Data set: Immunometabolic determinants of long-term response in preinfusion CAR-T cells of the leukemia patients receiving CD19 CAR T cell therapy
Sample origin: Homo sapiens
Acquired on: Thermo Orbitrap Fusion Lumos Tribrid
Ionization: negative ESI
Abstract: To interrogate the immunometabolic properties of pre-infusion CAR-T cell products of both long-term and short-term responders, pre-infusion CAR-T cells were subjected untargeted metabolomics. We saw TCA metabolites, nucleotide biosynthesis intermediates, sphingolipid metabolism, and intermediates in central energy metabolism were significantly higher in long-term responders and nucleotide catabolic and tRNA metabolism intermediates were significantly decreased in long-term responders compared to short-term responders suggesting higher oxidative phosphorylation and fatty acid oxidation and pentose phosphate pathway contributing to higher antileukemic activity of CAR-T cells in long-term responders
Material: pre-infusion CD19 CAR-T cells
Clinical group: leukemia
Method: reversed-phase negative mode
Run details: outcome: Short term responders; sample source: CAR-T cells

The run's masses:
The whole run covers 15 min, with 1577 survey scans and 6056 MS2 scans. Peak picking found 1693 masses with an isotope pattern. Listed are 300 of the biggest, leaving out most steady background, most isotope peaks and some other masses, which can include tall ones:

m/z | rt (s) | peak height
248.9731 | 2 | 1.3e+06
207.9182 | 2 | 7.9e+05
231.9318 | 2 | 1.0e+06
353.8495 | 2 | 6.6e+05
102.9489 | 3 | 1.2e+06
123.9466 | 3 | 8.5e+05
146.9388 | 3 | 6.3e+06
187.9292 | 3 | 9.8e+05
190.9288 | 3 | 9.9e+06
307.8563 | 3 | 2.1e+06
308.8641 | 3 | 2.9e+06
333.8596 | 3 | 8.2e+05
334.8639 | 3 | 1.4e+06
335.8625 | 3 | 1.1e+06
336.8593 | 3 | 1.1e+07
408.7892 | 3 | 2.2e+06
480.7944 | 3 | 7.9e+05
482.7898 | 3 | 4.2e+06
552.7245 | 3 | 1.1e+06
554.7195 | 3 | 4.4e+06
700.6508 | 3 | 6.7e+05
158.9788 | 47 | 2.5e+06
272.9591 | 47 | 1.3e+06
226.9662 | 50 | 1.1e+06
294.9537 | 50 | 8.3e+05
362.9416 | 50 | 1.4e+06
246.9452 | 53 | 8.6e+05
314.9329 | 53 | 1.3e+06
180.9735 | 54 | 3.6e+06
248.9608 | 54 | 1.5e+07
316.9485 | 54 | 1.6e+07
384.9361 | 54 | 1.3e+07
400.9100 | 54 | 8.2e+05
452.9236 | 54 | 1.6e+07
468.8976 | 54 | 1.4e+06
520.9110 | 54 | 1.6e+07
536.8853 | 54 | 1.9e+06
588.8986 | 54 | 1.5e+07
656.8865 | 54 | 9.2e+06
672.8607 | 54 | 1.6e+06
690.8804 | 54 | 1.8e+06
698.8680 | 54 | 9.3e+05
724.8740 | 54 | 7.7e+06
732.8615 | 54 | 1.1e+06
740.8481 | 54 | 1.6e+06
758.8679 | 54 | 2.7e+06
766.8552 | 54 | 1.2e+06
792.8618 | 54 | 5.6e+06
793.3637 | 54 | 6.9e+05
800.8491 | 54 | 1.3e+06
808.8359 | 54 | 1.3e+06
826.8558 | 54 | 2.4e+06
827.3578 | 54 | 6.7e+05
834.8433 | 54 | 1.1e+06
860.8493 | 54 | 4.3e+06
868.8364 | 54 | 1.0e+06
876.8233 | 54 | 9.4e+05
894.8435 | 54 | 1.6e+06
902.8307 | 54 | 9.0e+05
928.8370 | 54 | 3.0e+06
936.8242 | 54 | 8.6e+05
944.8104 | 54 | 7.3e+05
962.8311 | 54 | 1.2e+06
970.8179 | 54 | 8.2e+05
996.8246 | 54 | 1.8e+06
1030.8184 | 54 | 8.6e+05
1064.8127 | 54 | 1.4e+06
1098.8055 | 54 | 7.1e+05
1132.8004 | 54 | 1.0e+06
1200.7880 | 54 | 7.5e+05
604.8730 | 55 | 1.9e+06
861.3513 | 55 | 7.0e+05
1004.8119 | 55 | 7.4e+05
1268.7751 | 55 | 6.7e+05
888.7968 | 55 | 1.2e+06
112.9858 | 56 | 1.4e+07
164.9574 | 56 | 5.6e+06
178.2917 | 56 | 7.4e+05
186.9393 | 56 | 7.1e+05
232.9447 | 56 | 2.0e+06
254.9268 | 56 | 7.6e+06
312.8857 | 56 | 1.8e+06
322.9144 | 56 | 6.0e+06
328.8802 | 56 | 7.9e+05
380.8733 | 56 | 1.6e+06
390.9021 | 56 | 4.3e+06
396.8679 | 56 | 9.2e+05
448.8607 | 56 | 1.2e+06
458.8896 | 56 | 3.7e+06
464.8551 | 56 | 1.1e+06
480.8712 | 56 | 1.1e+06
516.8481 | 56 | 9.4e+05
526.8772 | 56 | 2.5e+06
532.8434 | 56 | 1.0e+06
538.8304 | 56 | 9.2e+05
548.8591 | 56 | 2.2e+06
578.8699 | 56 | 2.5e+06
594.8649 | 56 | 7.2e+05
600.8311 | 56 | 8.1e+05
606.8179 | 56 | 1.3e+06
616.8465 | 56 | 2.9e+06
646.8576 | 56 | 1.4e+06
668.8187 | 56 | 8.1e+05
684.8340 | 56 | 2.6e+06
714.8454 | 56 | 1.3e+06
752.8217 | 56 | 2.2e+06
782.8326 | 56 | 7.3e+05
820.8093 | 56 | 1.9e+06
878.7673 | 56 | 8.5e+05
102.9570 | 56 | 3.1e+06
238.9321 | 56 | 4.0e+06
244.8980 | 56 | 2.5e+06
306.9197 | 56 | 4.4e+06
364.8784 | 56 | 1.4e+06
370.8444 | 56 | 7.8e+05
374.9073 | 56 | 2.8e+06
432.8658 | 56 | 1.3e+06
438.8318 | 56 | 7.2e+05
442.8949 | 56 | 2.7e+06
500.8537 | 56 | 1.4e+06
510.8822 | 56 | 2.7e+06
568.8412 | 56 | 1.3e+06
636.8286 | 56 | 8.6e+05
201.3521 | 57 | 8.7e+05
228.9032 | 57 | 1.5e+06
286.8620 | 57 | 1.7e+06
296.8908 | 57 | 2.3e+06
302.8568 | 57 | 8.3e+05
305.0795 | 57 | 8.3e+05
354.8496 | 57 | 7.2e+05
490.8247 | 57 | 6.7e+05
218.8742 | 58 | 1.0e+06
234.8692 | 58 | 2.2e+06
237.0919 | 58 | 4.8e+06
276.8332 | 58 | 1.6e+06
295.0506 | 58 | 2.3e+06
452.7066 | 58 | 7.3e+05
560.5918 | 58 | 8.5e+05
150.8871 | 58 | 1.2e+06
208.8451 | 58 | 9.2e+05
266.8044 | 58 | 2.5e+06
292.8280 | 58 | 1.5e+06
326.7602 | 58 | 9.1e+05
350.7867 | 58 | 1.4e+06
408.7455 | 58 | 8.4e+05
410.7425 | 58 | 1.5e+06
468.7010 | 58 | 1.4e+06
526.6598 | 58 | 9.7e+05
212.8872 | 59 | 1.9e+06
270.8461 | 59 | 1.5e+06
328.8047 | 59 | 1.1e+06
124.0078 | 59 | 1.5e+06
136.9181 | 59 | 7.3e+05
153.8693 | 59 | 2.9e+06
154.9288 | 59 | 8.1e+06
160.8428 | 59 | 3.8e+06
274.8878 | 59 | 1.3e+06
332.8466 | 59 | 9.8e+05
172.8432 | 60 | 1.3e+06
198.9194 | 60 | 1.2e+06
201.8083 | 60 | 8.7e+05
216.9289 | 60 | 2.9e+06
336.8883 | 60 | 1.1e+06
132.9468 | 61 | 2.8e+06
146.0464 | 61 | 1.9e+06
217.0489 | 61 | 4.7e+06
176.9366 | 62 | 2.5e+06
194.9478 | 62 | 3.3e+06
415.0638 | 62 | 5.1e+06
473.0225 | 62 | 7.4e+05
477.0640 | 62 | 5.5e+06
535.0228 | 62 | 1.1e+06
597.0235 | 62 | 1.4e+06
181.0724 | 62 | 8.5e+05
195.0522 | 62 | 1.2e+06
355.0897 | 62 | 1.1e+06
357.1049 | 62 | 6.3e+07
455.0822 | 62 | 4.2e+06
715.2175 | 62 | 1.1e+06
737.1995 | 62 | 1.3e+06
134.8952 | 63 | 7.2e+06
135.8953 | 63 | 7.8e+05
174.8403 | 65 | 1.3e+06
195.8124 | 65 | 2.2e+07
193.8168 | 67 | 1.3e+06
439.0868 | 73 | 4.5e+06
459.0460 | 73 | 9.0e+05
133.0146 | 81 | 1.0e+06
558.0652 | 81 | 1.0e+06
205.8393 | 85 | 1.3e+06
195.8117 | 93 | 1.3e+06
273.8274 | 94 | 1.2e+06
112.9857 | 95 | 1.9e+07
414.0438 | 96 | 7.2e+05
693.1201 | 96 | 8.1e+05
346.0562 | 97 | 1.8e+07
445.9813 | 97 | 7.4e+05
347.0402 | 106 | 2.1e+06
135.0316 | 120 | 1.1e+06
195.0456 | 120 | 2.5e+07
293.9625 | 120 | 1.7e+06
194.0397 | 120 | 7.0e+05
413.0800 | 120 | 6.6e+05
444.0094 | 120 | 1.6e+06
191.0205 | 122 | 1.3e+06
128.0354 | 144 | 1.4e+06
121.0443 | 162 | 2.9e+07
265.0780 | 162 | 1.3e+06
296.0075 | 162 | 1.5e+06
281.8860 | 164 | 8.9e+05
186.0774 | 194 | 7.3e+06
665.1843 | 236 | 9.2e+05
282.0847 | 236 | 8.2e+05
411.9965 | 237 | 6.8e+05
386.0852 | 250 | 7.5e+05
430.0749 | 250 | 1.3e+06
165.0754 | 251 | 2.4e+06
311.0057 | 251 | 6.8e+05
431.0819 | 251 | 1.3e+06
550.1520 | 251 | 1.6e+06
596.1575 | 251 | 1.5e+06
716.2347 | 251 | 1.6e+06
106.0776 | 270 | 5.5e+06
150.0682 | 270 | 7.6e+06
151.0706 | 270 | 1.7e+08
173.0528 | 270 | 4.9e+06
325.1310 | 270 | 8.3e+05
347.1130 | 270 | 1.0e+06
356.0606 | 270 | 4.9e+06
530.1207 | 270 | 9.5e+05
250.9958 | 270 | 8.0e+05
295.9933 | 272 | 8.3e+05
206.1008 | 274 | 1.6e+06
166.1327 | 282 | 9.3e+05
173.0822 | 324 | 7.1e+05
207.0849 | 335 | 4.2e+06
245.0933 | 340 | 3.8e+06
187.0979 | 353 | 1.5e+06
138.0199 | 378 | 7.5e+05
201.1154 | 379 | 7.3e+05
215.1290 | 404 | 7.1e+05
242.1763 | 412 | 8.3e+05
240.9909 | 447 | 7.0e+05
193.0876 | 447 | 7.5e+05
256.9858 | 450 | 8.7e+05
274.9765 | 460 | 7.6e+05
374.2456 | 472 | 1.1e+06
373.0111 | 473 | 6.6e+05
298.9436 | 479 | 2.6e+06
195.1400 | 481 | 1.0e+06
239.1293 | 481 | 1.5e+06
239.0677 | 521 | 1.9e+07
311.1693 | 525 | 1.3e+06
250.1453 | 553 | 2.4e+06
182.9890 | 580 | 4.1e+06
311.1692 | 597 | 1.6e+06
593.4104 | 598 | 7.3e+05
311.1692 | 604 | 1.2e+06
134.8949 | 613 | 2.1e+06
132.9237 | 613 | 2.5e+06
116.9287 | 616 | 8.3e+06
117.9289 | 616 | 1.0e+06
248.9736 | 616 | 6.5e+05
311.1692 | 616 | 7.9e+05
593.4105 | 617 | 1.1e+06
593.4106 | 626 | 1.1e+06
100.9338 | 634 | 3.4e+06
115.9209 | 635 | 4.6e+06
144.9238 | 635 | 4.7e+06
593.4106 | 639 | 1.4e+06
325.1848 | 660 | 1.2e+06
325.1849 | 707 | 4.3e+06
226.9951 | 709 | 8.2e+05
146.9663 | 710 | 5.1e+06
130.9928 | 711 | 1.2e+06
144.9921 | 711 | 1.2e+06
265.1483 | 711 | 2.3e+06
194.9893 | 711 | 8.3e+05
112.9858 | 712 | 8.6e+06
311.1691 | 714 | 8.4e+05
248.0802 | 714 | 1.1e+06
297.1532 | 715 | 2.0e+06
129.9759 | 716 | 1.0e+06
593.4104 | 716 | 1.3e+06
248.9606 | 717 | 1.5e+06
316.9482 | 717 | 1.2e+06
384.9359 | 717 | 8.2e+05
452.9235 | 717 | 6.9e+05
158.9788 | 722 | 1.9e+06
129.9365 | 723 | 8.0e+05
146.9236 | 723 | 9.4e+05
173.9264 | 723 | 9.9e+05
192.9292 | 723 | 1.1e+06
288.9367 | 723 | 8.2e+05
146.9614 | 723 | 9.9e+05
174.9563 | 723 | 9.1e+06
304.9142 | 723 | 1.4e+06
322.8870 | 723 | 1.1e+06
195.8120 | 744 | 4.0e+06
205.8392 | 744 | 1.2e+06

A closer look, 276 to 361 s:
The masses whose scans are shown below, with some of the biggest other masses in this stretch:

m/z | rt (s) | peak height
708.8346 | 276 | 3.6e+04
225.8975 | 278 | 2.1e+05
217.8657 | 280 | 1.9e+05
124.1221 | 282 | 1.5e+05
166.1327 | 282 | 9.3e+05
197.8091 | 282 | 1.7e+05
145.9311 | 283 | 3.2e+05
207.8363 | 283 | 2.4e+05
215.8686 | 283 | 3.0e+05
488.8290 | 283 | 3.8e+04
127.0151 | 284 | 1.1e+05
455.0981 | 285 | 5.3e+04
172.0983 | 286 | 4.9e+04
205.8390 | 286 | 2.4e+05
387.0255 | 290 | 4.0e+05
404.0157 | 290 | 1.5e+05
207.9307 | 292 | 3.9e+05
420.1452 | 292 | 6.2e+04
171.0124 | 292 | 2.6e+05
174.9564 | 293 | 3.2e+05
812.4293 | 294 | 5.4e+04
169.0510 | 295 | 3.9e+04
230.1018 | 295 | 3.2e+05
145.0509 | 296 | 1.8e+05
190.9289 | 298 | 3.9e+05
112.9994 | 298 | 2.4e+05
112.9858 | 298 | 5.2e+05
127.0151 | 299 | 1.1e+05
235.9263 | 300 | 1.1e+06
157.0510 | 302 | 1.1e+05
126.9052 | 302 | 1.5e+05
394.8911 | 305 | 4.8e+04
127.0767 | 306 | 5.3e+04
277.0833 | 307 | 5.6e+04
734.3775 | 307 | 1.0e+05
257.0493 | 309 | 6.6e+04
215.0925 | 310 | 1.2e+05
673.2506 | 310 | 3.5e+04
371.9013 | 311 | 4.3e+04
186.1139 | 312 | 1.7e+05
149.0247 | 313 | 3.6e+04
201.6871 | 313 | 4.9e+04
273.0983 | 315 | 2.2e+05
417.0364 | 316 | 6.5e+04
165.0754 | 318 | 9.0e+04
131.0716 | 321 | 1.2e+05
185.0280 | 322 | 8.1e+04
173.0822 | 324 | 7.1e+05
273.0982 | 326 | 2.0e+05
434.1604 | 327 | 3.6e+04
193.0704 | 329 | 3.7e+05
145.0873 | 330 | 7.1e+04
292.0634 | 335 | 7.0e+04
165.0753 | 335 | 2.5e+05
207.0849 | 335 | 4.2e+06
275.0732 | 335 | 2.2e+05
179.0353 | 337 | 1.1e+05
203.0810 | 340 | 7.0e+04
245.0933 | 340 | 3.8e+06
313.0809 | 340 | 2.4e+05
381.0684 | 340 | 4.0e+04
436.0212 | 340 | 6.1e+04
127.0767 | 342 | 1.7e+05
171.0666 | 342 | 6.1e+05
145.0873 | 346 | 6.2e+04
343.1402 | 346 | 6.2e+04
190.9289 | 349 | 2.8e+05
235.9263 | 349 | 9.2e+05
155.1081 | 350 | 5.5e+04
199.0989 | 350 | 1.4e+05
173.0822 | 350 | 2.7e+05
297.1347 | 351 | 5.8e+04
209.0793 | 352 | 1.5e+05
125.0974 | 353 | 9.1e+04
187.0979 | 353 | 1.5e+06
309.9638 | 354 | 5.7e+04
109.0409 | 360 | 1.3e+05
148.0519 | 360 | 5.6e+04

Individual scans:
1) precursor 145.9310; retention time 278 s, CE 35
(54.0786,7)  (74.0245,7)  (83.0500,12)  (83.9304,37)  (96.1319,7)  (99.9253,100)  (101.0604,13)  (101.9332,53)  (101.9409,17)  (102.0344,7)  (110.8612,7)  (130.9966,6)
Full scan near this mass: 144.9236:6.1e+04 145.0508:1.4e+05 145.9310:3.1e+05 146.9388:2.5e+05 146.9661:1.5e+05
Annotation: Likely inorganic or metal-containing ion. Confidence 0.80.

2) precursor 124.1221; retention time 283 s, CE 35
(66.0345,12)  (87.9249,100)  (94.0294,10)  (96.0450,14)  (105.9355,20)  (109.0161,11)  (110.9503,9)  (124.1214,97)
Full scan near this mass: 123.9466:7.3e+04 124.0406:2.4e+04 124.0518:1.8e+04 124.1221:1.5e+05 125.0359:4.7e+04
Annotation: Unknown.

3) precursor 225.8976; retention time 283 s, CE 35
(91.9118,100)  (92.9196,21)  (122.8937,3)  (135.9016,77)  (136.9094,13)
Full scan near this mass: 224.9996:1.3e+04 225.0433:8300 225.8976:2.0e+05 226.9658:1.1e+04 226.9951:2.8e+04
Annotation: Likely inorganic or metal-containing ion. Confidence 0.80.

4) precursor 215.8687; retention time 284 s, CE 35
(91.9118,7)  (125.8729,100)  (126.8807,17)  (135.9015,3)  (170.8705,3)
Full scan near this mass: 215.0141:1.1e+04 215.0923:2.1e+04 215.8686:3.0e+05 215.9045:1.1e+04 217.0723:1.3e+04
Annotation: Likely inorganic or metal-containing ion. Confidence 0.80.

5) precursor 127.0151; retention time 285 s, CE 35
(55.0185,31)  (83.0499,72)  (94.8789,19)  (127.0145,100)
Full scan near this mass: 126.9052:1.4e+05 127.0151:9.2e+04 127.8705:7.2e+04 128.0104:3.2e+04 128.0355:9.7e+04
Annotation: C4H3N2O3-; most likely C4H4N2O3 as [M-H]-. No structure assigned. The spectrum may be mixed.

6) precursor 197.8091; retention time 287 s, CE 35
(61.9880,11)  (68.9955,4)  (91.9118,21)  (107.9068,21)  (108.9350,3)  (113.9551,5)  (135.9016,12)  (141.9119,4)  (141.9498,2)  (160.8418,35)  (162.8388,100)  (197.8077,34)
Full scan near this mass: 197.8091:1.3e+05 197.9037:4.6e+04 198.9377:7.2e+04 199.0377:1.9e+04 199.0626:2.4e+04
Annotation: Likely inorganic or metal-containing ion. Confidence 0.80.

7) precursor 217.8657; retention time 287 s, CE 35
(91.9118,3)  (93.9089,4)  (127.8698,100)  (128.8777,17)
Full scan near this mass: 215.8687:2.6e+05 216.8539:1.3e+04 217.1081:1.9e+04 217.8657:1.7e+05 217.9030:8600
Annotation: Likely inorganic or metal-containing ion. Confidence 0.80.

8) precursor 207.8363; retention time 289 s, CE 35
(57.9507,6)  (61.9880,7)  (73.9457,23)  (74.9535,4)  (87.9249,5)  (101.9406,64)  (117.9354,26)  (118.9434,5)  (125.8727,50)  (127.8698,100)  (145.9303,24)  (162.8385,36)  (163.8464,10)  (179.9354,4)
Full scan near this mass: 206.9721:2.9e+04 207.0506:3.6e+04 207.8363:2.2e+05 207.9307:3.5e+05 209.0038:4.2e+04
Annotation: Likely inorganic or metal-containing ion. Confidence 0.80. The spectrum may be mixed.

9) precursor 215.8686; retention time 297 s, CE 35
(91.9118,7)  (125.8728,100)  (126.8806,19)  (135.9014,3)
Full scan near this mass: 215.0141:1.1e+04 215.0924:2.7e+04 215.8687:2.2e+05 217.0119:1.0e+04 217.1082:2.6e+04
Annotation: Likely inorganic or metal-containing ion. Confidence 0.80.

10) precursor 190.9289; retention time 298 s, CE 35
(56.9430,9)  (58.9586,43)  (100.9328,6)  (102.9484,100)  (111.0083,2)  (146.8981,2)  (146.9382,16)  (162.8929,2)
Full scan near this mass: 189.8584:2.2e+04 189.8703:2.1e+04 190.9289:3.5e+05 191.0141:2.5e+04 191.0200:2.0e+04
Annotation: Likely inorganic or metal-containing ion. Confidence 0.80.

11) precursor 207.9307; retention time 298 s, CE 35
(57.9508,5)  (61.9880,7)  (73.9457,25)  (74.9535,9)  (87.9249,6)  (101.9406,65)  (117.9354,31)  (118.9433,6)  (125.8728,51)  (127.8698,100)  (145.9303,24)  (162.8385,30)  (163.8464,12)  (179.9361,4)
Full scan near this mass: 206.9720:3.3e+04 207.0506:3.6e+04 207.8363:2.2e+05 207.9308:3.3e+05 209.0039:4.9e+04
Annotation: Likely inorganic or metal-containing ion. Confidence 0.80.

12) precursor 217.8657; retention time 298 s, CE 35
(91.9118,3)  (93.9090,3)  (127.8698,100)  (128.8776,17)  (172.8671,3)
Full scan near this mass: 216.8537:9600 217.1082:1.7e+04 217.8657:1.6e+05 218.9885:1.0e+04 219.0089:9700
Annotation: Likely inorganic or metal-containing ion. Confidence 0.80.

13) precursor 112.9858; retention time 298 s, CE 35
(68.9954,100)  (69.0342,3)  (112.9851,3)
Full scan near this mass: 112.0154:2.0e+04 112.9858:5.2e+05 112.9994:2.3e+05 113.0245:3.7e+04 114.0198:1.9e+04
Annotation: [M-H]- of C2HF3O2; a weak lead is Trifluoroacetic acid, O=C(O)C(F)(F)F or something close to it. Confidence 0.52.
Candidates for C2HF3O2 [M-H]-, with the chance of each:
- Trifluoroacetic acid, O=C(O)C(F)(F)F 0.49
- something else 0.51
Assigned peaks:
- 68.9954 = CF3- (CO2 lost)
- 112.9851 = C2F3O2- (precursor)

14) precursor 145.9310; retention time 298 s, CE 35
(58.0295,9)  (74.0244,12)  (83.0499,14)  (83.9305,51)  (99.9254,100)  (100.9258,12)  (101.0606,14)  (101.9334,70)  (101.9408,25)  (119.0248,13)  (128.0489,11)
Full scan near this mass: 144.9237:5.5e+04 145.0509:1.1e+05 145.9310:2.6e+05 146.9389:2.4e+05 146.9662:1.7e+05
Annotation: Likely inorganic or metal-containing ion. Confidence 0.80.

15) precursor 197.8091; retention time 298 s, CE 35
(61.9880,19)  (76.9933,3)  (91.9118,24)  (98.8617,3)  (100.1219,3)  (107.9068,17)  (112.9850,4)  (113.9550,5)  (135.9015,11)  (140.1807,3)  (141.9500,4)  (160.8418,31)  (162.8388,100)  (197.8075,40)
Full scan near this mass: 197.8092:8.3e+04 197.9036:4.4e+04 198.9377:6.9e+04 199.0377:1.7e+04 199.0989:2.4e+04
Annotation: Likely inorganic or metal-containing ion. Confidence 0.80.

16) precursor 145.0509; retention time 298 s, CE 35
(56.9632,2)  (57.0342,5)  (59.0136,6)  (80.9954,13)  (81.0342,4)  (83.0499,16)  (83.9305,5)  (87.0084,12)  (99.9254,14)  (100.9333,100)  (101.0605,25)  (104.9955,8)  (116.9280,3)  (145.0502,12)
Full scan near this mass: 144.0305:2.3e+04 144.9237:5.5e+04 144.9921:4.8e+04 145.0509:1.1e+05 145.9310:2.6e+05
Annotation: The ion is C6H9O4-. Some main peaks are unassigned, so the spectrum may be mixed. The spectrum may be mixed.

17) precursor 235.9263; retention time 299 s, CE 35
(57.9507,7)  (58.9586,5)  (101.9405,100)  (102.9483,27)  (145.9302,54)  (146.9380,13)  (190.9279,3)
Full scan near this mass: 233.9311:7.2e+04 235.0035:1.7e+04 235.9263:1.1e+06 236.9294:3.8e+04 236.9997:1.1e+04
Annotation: Likely inorganic or metal-containing ion. Confidence 0.80.

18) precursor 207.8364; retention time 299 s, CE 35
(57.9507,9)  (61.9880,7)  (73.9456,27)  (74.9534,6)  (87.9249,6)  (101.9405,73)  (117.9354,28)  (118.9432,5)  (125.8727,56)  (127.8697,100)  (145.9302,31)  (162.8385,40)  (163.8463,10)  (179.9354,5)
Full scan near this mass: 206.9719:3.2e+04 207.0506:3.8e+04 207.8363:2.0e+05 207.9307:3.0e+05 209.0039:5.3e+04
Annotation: Likely inorganic or metal-containing ion. Confidence 0.80. The spectrum may be mixed.

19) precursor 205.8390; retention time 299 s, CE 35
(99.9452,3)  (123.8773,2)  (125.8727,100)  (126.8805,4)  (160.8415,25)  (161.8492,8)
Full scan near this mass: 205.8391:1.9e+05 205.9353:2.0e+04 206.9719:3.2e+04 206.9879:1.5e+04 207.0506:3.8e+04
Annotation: Likely inorganic or metal-containing ion. Confidence 0.80.

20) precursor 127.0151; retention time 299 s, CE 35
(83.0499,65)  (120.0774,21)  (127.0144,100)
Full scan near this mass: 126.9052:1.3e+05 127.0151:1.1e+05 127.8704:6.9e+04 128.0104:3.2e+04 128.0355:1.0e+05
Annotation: Best ion formula, uncertain: C4H3N2O3-. This scan alone may not settle the call. The spectrum may be mixed.

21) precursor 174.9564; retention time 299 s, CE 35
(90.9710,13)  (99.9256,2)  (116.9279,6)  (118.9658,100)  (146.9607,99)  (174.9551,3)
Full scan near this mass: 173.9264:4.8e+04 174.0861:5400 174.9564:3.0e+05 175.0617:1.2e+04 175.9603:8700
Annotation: Reads as calcium adduct ion (CaC3H3O6-). Confidence 0.89.

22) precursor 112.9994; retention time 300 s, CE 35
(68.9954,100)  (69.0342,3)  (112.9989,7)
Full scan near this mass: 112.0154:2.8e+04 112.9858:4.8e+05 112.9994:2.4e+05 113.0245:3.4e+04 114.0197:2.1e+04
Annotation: The ion is C3HN2O3-. Some main peaks are unassigned, so the spectrum may be mixed. The spectrum may be mixed.

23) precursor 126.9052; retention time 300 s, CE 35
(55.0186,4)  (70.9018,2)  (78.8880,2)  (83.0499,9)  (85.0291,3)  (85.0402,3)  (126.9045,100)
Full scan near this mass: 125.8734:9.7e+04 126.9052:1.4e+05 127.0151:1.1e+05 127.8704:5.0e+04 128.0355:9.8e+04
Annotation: Not annotated. The spectrum may be mixed.

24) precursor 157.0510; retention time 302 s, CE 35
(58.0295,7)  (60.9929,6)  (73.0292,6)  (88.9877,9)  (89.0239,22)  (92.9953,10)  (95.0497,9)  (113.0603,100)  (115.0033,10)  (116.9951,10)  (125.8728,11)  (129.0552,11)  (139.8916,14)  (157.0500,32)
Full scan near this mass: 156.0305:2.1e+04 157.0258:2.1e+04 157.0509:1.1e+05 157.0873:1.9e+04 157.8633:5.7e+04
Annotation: C7H9O4-; most likely C7H10O4 as [M-H]-. No structure assigned. Confidence 0.89.
Assigned peaks:
- 60.9929 = CHO3- (C6H8O lost)
- 73.0292 = C3H5O2- (C4H4O2 lost)
- 88.9877 = C2HO4- (C5H8 lost)
- 89.0239 = C3H5O3- (C4H4O lost)
- 95.0497 = C6H7O- (CH2O3 lost)
- 113.0603 = C6H9O2- (CO2 lost)
- 115.0033 = C4H3O4- (C3H6 lost)
- 129.0552 = C6H9O3- (CO lost)
- 157.0500 = C7H9O4- (precursor)

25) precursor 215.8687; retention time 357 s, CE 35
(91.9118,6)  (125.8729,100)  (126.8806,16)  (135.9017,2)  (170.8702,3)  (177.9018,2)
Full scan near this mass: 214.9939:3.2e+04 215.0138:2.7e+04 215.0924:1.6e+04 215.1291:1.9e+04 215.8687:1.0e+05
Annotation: Likely inorganic or metal-containing ion. Confidence 0.80.

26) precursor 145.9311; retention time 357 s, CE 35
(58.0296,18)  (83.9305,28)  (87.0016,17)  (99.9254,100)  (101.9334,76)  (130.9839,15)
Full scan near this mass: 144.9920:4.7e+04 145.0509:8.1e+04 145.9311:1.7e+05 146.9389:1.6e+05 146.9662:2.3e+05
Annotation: Likely inorganic or metal-containing ion. Confidence 0.80.

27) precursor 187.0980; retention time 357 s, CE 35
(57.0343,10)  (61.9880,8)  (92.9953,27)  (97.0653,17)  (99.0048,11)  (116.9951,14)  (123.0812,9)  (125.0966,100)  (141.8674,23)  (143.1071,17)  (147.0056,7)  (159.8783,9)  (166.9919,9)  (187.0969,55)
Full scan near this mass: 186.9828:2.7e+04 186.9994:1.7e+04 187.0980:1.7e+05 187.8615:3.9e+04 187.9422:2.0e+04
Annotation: The ion is C9H15O4-. This scan alone may not settle the call. Confidence 0.91.
Candidates for C9H16O4 [M-H]-, with the chance of each:
- Azelaic acid, O=C(O)CCCCCCCC(=O)O 0.19
- something else 0.81
Assigned peaks:
- 57.0343 = C3H5O-
- 97.0653 = C6H9O- (C3H6O3 lost)
- 123.0812 = C8H11O- (CH2O2 + H2O lost)
- 125.0966 = C8H13O- (CH2O3 lost)
- 143.1071 = C8H15O2- (CO2 lost)
- 187.0969 = C9H15O4- (precursor)

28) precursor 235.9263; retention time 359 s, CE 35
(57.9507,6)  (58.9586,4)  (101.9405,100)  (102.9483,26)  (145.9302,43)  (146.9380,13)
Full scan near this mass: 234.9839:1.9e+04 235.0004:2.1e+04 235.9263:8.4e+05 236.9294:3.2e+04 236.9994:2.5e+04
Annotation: Likely inorganic or metal-containing ion. Confidence 0.80.

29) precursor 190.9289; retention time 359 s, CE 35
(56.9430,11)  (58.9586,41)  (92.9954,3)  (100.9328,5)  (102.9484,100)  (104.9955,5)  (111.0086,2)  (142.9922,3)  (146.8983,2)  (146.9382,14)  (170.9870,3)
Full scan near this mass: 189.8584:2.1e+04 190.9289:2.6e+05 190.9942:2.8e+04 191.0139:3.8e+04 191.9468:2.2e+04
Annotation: Likely inorganic or metal-containing ion. Confidence 0.80.

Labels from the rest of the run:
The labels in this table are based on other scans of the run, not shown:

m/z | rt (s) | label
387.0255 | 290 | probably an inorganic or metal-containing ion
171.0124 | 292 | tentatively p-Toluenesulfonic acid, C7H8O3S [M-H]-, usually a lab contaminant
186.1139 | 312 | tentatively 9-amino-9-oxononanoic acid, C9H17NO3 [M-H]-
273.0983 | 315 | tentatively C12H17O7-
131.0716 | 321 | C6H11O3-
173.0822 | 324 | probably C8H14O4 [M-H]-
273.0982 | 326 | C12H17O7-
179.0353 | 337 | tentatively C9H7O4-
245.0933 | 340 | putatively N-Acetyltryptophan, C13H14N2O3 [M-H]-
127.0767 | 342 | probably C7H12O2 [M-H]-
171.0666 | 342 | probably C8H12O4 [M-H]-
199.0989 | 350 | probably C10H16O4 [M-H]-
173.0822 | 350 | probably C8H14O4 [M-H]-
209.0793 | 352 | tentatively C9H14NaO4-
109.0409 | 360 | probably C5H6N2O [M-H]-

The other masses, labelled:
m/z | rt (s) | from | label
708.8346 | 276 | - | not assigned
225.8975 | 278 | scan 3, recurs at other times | probably an inorganic or metal-containing ion (perhaps background, or a peak's tail)
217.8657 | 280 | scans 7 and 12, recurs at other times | probably an inorganic or metal-containing ion (perhaps background, or a peak's tail)
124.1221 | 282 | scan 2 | not assigned
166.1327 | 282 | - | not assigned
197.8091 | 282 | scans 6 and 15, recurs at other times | probably an inorganic or metal-containing ion (perhaps background, or a peak's tail)
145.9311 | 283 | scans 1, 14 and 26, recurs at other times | probably an inorganic or metal-containing ion (perhaps background, or a peak's tail)
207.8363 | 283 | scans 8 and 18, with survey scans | probably an isotope peak of 205.8390
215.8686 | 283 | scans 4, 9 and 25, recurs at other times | probably an inorganic or metal-containing ion (perhaps background, or a peak's tail)
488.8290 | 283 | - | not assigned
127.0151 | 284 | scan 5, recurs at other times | probably C4H4N2O3 [M-H]- (the spectrum may be mixed) (perhaps background, or a peak's tail)
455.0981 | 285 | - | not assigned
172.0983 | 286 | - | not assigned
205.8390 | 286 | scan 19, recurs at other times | probably an inorganic or metal-containing ion (perhaps background, or a peak's tail)
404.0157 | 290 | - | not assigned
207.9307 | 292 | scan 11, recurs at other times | probably an inorganic or metal-containing ion (perhaps background, or a peak's tail)
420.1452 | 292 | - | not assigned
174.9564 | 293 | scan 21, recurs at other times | probably a calcium adduct ion (perhaps background, or a peak's tail)
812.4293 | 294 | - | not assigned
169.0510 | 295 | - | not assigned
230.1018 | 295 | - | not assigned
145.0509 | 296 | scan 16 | probably C6H9O4- (the spectrum may be mixed)
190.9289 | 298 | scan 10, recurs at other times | probably an inorganic or metal-containing ion (perhaps background, or a peak's tail)
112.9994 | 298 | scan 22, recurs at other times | probably C3HN2O3- (the spectrum may be mixed) (perhaps background, or a peak's tail)
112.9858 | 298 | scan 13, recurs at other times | tentatively Trifluoroacetic acid or an isomer, C2HF3O2 [M-H]-, usually a lab contaminant (perhaps background, or a peak's tail)
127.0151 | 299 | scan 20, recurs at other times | tentatively C4H3N2O3- (the spectrum may be mixed) (perhaps background, or a peak's tail)
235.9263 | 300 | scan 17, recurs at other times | probably an inorganic or metal-containing ion (perhaps background, or a peak's tail)
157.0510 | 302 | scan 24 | probably C7H10O4 [M-H]-
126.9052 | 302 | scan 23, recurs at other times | not assigned (perhaps background, or a peak's tail)
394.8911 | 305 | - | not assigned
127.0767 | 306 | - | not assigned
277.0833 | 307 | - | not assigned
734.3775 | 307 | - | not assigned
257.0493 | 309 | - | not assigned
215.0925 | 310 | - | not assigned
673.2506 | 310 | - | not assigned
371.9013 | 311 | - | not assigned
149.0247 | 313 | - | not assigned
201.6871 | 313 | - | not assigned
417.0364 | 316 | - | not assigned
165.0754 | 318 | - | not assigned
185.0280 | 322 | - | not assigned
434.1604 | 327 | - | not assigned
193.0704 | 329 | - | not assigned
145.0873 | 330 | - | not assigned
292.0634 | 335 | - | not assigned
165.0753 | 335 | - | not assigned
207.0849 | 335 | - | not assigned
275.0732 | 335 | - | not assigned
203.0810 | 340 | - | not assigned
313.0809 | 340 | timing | probably [M-H+HCOONa]- of the molecule that gives 245.0933 (putatively N-Acetyltryptophan)
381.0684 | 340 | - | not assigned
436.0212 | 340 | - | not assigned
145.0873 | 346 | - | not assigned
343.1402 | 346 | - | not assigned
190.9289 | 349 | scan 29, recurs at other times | probably an inorganic or metal-containing ion (perhaps background, or a peak's tail)
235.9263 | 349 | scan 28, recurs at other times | probably an inorganic or metal-containing ion (perhaps background, or a peak's tail)
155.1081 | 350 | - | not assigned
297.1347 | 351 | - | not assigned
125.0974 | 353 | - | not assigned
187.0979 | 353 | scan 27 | probably C9H15O4-
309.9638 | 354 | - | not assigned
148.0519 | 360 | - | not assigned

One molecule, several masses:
- At 340 s, 2 masses probably come from one molecule, putatively N-Acetyltryptophan (C13H14N2O3): 245.0933 [M-H]- and 313.0809 [M-H+HCOONa]-.